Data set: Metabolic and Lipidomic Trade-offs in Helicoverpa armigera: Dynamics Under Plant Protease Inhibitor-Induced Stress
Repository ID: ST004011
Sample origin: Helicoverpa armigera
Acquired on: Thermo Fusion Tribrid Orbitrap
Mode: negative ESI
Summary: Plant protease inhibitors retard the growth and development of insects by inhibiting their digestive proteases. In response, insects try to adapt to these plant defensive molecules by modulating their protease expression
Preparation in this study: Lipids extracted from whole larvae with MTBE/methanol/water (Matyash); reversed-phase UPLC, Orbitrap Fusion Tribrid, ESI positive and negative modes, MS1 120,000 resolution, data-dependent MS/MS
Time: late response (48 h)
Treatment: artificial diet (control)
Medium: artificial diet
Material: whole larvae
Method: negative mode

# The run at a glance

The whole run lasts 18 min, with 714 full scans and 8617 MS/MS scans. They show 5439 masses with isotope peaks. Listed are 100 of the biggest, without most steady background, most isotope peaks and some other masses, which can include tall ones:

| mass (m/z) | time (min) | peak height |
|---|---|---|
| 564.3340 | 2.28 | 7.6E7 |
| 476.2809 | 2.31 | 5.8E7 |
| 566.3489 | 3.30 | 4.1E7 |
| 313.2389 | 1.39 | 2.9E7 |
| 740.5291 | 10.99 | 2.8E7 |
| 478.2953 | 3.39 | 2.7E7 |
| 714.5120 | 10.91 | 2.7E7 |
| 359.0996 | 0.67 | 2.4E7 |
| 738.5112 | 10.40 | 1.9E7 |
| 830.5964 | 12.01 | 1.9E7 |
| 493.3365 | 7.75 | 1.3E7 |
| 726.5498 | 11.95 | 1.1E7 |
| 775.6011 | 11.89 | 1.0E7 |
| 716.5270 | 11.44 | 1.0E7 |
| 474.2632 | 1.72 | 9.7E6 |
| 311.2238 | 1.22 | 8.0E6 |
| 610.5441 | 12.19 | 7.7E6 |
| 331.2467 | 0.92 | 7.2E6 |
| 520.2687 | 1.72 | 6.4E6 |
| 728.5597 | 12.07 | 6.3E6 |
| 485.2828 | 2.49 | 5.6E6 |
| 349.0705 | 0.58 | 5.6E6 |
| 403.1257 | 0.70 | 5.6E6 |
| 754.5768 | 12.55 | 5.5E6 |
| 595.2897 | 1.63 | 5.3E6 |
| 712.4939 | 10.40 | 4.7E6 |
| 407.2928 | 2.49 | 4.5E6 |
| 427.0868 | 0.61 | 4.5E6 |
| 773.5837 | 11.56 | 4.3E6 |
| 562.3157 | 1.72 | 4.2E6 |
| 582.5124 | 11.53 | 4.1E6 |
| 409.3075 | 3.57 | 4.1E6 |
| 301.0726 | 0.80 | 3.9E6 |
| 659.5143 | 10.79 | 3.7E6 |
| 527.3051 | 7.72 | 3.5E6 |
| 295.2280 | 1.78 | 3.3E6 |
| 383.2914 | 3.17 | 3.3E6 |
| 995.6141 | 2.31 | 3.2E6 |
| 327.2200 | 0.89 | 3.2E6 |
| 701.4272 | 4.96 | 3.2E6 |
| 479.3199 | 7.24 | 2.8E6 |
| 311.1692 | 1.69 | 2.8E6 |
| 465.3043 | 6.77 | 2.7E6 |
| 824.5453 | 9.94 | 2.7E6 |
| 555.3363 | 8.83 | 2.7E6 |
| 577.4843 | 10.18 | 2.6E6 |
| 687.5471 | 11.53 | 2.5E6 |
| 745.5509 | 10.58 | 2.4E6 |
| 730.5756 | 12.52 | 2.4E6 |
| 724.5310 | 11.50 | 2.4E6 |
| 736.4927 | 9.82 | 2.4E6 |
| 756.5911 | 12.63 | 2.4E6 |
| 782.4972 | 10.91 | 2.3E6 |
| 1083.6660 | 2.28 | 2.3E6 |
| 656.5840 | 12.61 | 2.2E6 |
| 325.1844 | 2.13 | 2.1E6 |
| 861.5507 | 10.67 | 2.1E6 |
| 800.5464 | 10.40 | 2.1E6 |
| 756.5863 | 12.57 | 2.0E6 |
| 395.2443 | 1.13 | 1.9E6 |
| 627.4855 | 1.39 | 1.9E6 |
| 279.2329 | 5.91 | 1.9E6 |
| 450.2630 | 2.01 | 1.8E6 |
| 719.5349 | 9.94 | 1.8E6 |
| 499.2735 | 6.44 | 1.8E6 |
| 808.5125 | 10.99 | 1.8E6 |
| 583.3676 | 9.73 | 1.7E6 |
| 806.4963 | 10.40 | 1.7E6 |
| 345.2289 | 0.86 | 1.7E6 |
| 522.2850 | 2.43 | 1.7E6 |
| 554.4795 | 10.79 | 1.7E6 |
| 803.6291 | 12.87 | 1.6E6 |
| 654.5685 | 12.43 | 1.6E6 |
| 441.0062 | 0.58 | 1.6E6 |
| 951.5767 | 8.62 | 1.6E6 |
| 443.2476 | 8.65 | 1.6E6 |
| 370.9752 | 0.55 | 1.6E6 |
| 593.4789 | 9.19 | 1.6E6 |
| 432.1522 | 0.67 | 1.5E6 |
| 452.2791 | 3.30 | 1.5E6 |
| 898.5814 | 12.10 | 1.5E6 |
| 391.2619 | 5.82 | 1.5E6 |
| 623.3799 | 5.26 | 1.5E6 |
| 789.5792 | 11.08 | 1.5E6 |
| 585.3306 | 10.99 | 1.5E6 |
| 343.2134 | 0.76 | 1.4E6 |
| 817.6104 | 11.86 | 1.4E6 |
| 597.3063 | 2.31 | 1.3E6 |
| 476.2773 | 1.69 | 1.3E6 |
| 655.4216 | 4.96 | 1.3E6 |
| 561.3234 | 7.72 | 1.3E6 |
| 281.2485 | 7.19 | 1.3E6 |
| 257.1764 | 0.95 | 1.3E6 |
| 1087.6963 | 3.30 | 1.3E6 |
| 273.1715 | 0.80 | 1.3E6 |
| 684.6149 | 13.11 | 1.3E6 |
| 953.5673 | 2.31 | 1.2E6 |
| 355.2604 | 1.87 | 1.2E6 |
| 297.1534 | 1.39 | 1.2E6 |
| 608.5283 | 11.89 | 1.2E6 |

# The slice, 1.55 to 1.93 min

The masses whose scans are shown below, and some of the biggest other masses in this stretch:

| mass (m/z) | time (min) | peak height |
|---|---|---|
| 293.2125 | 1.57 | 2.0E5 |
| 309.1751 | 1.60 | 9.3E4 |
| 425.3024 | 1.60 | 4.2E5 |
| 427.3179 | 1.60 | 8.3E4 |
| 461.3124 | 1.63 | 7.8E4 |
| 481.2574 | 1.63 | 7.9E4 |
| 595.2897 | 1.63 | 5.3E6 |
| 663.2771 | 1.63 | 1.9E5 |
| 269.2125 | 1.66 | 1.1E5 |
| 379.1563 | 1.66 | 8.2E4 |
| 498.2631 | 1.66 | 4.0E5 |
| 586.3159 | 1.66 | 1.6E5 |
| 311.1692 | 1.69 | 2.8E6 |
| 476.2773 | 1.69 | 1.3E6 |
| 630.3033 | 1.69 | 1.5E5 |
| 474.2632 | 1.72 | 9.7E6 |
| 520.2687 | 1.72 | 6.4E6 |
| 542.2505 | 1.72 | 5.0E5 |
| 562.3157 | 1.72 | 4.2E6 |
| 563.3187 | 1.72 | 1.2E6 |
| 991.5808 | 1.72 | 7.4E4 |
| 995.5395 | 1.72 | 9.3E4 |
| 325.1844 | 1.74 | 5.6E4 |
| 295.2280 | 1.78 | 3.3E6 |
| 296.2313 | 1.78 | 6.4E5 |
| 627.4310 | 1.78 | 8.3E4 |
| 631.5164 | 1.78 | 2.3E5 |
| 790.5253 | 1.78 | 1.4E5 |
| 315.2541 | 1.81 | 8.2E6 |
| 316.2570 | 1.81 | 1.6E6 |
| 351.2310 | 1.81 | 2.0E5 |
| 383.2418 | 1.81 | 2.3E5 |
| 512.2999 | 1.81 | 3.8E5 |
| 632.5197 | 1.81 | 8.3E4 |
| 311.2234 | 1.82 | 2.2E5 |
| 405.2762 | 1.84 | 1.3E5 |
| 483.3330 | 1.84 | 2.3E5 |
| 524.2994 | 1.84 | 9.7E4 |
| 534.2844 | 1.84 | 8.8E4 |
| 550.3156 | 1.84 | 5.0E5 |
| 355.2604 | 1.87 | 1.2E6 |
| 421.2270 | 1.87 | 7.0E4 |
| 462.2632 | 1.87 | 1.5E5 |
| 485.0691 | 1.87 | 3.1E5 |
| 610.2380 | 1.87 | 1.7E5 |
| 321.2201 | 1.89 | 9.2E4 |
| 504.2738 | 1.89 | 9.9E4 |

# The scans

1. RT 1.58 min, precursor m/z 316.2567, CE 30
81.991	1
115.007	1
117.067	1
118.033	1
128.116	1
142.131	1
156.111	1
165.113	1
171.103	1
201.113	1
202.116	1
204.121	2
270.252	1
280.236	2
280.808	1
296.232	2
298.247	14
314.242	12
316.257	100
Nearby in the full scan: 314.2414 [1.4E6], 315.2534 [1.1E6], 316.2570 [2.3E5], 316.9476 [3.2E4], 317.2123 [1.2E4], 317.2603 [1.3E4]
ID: Ion formula probably C18H35O4-. The selected precursor is its M+1 isotope peak.

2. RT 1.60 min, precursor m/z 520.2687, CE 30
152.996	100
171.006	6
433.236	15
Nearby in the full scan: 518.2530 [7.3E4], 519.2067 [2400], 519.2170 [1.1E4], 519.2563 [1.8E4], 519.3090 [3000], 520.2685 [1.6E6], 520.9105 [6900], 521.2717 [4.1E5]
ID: The ion is C24H43NO9P-. Likely class: Glycerophospholipids.
Fragment ions:
m/z 152.996 C3H6O5P-
m/z 171.006 C3H8O6P-
m/z 433.236 C21H38O7P- loss of C3H5NO2

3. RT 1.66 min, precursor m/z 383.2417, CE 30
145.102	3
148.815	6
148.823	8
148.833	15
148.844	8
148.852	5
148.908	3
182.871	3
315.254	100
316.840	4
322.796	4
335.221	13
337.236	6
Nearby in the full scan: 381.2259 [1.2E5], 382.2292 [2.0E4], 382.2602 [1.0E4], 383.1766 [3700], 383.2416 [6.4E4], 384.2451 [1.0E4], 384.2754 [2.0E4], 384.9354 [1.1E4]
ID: The ion is C19H36NaO6-. Likely class: Fatty Acyls. Another ion of the same compound would help confirm this.
Fragment ions:
m/z 315.254 C18H35O4- loss of CHNaO2
m/z 335.221 C18H32NaO4- loss of CH4O2
m/z 337.236 C18H34NaO4- loss of CH2O2

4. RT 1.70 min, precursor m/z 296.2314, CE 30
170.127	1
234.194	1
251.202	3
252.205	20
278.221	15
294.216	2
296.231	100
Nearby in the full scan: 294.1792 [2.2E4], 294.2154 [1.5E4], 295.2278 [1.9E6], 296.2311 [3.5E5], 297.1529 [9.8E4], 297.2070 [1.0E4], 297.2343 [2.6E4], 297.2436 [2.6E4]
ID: Ion formula probably C18H31O3-. The selected precursor is its M+1 isotope peak.

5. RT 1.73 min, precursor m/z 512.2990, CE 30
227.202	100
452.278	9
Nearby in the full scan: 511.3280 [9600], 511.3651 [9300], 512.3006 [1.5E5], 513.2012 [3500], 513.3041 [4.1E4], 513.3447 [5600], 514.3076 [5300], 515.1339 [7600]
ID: Tentatively the lipid LPC 14:0 (C22H46NO7P, [M+HCOO]-).
Fragment ions:
m/z 227.202 C14H27O2-
m/z 452.278 C21H43NO7P- loss of C2H4O2

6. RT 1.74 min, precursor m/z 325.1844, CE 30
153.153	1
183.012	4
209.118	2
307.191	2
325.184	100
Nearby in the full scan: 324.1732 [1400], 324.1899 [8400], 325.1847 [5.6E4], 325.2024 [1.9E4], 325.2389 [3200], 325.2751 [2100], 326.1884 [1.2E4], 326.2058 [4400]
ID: Tentatively Dodecylbenzenesulfonic acid, CCCCCCCCCCCCc1ccc(S(=O)(=O)O)cc1 or a related isomer (C18H30O3S, [M-H]-). Likely class: Benzene and substituted derivatives. A better scan would help confirm this.
Fragment ions:
m/z 183.012 C8H7O3S-
m/z 209.118 C12H17O3-
m/z 325.184 C18H29O3S- precursor

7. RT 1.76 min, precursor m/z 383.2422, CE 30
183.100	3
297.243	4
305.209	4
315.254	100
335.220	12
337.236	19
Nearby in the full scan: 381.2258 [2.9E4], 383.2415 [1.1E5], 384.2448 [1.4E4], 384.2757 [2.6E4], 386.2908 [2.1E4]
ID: The ion is C19H36NaO6-. Likely class: Fatty Acyls. Another ion of the same compound would help confirm this.
Fragment ions:
m/z 315.254 C18H35O4- loss of CHNaO2
m/z 335.220 C18H32NaO4- loss of CH4O2
m/z 337.236 C18H34NaO4- loss of CH2O2

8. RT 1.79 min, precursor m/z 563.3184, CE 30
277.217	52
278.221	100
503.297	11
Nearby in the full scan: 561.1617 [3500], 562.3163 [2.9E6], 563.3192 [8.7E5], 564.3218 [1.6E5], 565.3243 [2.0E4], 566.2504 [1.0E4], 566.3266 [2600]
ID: The ion is C27H49NO9P-. The selected precursor is its M+1 isotope peak.

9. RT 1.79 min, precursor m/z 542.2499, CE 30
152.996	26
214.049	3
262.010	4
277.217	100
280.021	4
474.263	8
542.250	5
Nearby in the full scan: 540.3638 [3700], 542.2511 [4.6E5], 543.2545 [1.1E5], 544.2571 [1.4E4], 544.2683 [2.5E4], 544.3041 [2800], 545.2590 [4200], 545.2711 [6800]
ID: Elutes with scan 2, and together they fit one molecule, C23H42NO7P, as [M+HCOO]- there and [M-H+HCOONa]- here. Probably LPE 18:3, C23H42NO7P, as [M-H+HCOONa]-. Another ion of the same compound would help confirm this.
Fragment ions:
m/z 277.217 C18H29O2-
m/z 280.021 C6H12NNaO8P-
m/z 542.250 C24H42NNaO9P- precursor

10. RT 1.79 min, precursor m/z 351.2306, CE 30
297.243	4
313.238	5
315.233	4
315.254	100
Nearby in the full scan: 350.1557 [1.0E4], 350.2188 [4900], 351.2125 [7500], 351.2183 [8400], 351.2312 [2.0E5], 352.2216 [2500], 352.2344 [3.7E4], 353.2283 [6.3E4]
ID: Likely formula C18H36O4 ([M+Cl]-, ion C18H36ClO4-). Likely class: Fatty Acyls.
Fragment ions:
m/z 297.243 C18H33O3-
m/z 315.254 C18H35O4- loss of HCl

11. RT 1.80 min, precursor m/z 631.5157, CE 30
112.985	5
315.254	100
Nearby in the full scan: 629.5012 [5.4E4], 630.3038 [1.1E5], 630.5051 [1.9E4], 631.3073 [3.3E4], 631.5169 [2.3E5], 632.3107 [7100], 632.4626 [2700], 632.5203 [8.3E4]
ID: Comes out with scan 10, and together they fit one molecule, C18H36O4, as [M+Cl]- there and [2M-H]- here. So this ion is probably C36H71O8-.
Fragment ions:
m/z 315.254 C18H35O4-

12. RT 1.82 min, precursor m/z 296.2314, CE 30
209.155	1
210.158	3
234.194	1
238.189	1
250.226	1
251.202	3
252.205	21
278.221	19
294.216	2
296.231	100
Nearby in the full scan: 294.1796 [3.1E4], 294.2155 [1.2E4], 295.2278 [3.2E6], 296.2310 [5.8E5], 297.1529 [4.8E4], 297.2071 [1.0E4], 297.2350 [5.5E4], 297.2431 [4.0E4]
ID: The ion is C18H31O3-. The selected precursor is its M+1 isotope peak.

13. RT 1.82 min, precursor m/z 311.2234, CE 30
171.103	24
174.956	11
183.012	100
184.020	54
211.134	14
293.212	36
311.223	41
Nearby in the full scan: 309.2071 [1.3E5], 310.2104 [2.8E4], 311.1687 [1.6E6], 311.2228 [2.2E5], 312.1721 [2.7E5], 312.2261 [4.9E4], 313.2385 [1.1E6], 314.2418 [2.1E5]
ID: The ion is C18H31O4-. The spectrum may be mixed.

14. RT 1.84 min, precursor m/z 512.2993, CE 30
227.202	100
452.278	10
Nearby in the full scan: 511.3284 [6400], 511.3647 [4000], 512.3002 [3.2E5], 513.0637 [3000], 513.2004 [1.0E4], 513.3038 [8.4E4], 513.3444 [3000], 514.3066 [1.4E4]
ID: Tentatively the lipid LPC 14:0 (C22H46NO7P, [M+HCOO]-).
Fragment ions:
m/z 227.202 C14H27O2-
m/z 452.278 C21H43NO7P- loss of C2H4O2

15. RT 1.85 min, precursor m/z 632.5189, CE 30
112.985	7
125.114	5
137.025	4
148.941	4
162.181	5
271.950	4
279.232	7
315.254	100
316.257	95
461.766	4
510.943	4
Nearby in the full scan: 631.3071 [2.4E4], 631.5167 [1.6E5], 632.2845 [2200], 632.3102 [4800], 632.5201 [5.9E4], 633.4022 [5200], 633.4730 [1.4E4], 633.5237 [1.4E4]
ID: Ion formula probably C36H71O8-. The selected precursor is its M+1 isotope peak.

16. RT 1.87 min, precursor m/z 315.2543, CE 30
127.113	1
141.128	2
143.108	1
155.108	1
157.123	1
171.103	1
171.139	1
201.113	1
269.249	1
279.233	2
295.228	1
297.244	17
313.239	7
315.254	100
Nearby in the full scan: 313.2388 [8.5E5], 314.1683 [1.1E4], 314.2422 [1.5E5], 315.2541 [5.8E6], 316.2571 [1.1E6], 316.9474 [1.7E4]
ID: Elutes with scan 10, and together they fit one molecule, C18H36O4, as [M+Cl]- there and [M-H]- here. 9,10-Dihydroxystearic acid, C18H36O4, [M-H]-, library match (level 2). SMILES CCCCCCCCC(O)C(O)CCCCCCCC(=O)O In shorthand, FA 18:0;O2. Chain isomers are possible. Belongs to Fatty Acyls.
Fragment ions:
m/z 127.113 C8H15O-
m/z 141.128 C9H17O-
m/z 155.108 C9H15O2-
m/z 171.103 C9H15O3-
m/z 171.139 C10H19O2-
m/z 201.113 C10H17O4-
m/z 279.233 C18H31O2- loss of 2 H2O
m/z 297.244 C18H33O3- loss of H2O
m/z 315.254 C18H35O4- precursor

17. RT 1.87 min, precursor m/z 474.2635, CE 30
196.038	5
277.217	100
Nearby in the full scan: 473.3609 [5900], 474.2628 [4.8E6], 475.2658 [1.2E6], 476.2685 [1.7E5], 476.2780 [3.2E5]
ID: Comes out with scan 9, and together they fit one molecule, C23H42NO7P, as [M-H+HCOONa]- there and [M-H]- here. Tentatively the lipid LPE 18:3 (C23H42NO7P, [M-H]-).
Fragment ions:
m/z 196.038 C5H11NO5P-
m/z 277.217 C18H29O2-

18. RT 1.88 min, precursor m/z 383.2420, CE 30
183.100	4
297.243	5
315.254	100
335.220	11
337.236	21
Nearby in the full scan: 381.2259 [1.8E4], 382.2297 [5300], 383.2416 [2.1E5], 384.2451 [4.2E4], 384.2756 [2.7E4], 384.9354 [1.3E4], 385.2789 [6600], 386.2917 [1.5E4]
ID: Appears at about the same time as scan 16, and together they fit one molecule, C18H36O4, as [M-H]- there and [M-H+HCOONa]- here. That would make the ion C19H36NaO6-.
Fragment ions:
m/z 315.254 C18H35O4- loss of CHNaO2
m/z 335.220 C18H32NaO4- loss of CH4O2
m/z 337.236 C18H34NaO4- loss of CH2O2

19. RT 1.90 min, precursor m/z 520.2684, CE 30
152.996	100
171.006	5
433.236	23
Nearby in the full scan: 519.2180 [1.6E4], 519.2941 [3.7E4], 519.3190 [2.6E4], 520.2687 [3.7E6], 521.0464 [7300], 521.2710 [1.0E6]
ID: Elutes with scan 9, and the two masses fit one molecule, C23H42NO7P, as [M-H+HCOONa]- there and [M+HCOO]- here. So this ion is probably C24H43NO9P-.
Fragment ions:
m/z 152.996 C3H6O5P-
m/z 171.006 C3H8O6P-
m/z 433.236 C21H38O7P- loss of C3H5NO2

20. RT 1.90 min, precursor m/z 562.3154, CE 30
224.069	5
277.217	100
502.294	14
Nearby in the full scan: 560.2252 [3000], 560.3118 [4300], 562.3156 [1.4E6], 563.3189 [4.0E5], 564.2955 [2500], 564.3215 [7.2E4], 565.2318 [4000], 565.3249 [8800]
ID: lysophosphatidylcholine; LPC 18:3; C26H48NO7P; [M+HCOO]-.
Fragment ions:
m/z 224.069 C7H15NO5P-
m/z 277.217 C18H29O2-
m/z 502.294 C25H45NO7P- loss of C2H4O2

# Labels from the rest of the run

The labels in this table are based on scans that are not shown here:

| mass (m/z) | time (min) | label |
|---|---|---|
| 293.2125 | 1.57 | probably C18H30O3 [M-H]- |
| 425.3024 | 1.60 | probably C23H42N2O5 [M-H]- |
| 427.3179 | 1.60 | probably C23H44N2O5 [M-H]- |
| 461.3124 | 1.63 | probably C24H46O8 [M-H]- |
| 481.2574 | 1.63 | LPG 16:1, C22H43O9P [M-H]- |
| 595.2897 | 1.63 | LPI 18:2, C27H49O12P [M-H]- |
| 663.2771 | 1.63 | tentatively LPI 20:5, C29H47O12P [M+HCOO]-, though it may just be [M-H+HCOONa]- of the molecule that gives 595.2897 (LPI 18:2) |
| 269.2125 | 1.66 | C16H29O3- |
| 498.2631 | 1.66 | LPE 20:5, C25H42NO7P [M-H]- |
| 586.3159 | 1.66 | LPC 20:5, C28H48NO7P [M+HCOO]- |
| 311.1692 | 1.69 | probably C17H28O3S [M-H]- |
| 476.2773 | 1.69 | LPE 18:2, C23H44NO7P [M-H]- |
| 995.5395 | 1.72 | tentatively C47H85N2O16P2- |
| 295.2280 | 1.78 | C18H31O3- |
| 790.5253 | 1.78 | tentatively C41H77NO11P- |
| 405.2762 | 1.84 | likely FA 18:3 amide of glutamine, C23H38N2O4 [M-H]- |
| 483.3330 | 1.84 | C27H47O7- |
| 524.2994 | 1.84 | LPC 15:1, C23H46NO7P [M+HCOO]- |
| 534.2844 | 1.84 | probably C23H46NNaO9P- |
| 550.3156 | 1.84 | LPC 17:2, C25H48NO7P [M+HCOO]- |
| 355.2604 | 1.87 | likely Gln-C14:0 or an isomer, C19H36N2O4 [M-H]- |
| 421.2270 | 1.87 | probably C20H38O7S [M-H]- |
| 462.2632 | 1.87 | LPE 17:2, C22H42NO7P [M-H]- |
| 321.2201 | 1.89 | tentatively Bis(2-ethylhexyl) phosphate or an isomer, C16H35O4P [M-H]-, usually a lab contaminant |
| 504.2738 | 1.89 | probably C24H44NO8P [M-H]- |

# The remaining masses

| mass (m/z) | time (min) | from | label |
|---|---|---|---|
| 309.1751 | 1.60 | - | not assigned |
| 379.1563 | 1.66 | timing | probably [M-H+HCOONa]- of the molecule that gives 311.1692 (C17H28O3S) |
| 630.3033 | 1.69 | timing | probably [M+HCOO+HCOONa]- of the molecule that gives 562.3157 (LPC 18:3) |
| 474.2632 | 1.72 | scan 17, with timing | probably [M-H]- of the molecule that gives 542.2505 (likely LPE 18:3) |
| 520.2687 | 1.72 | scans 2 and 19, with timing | probably [M+HCOO]- of the molecule that gives 542.2505 (likely LPE 18:3) |
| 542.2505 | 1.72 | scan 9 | likely LPE 18:3, C23H42NO7P [M-H+HCOONa]- |
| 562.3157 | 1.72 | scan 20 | LPC 18:3, C26H48NO7P [M+HCOO]- |
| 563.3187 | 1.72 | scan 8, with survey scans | probably an isotope peak of 562.3157 |
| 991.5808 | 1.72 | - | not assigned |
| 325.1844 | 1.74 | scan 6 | tentatively Dodecylbenzenesulfonic acid or an isomer, C18H30O3S [M-H]-, usually a lab contaminant |
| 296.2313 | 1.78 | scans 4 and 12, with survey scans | probably an isotope peak of 295.2280 |
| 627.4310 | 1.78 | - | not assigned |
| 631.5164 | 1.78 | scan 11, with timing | probably [2M-H]- of the molecule that gives 315.2541 (putatively 9,10-Dihydroxystearic acid or an isomer) |
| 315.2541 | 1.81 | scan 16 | putatively 9,10-Dihydroxystearic acid or an isomer, C18H36O4 [M-H]- |
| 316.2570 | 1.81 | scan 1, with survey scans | probably an isotope peak of 315.2541 |
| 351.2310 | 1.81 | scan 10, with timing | probably [M+Cl]- of the molecule that gives 315.2541 (putatively 9,10-Dihydroxystearic acid or an isomer) |
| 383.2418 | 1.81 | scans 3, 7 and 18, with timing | probably [M-H+HCOONa]- of the molecule that gives 315.2541 (putatively 9,10-Dihydroxystearic acid or an isomer) |
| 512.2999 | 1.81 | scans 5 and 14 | tentatively LPC 14:0, C22H46NO7P [M+HCOO]- |
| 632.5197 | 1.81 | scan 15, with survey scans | probably an isotope peak of 631.5164 |
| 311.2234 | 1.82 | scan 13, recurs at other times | probably C18H31O4- (the spectrum may be mixed) (perhaps background, or a peak's tail) |
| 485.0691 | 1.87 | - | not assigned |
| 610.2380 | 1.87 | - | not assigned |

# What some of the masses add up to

- At 1.69 min, 2 masses probably come from one molecule, C17H28O3S: 311.1692 [M-H]- and 379.1563 [M-H+HCOONa]-.
- At 1.72 min, 2 masses probably come from one molecule, LPC 18:3 (C26H48NO7P): 562.3157 [M+HCOO]- and 630.3033 [M+HCOO+HCOONa]-.
- At 1.72 min, 3 masses probably come from one molecule, likely LPE 18:3 (C23H42NO7P): 542.2505 [M-H+HCOONa]-, 474.2632 [M-H]- and 520.2687 [M+HCOO]-.
- At 1.81 min, 4 masses probably come from one molecule, putatively 9,10-Dihydroxystearic acid or an isomer (C18H36O4): 315.2541 [M-H]-, 351.2310 [M+Cl]-, 383.2418 [M-H+HCOONa]- and 631.5164 [2M-H]-.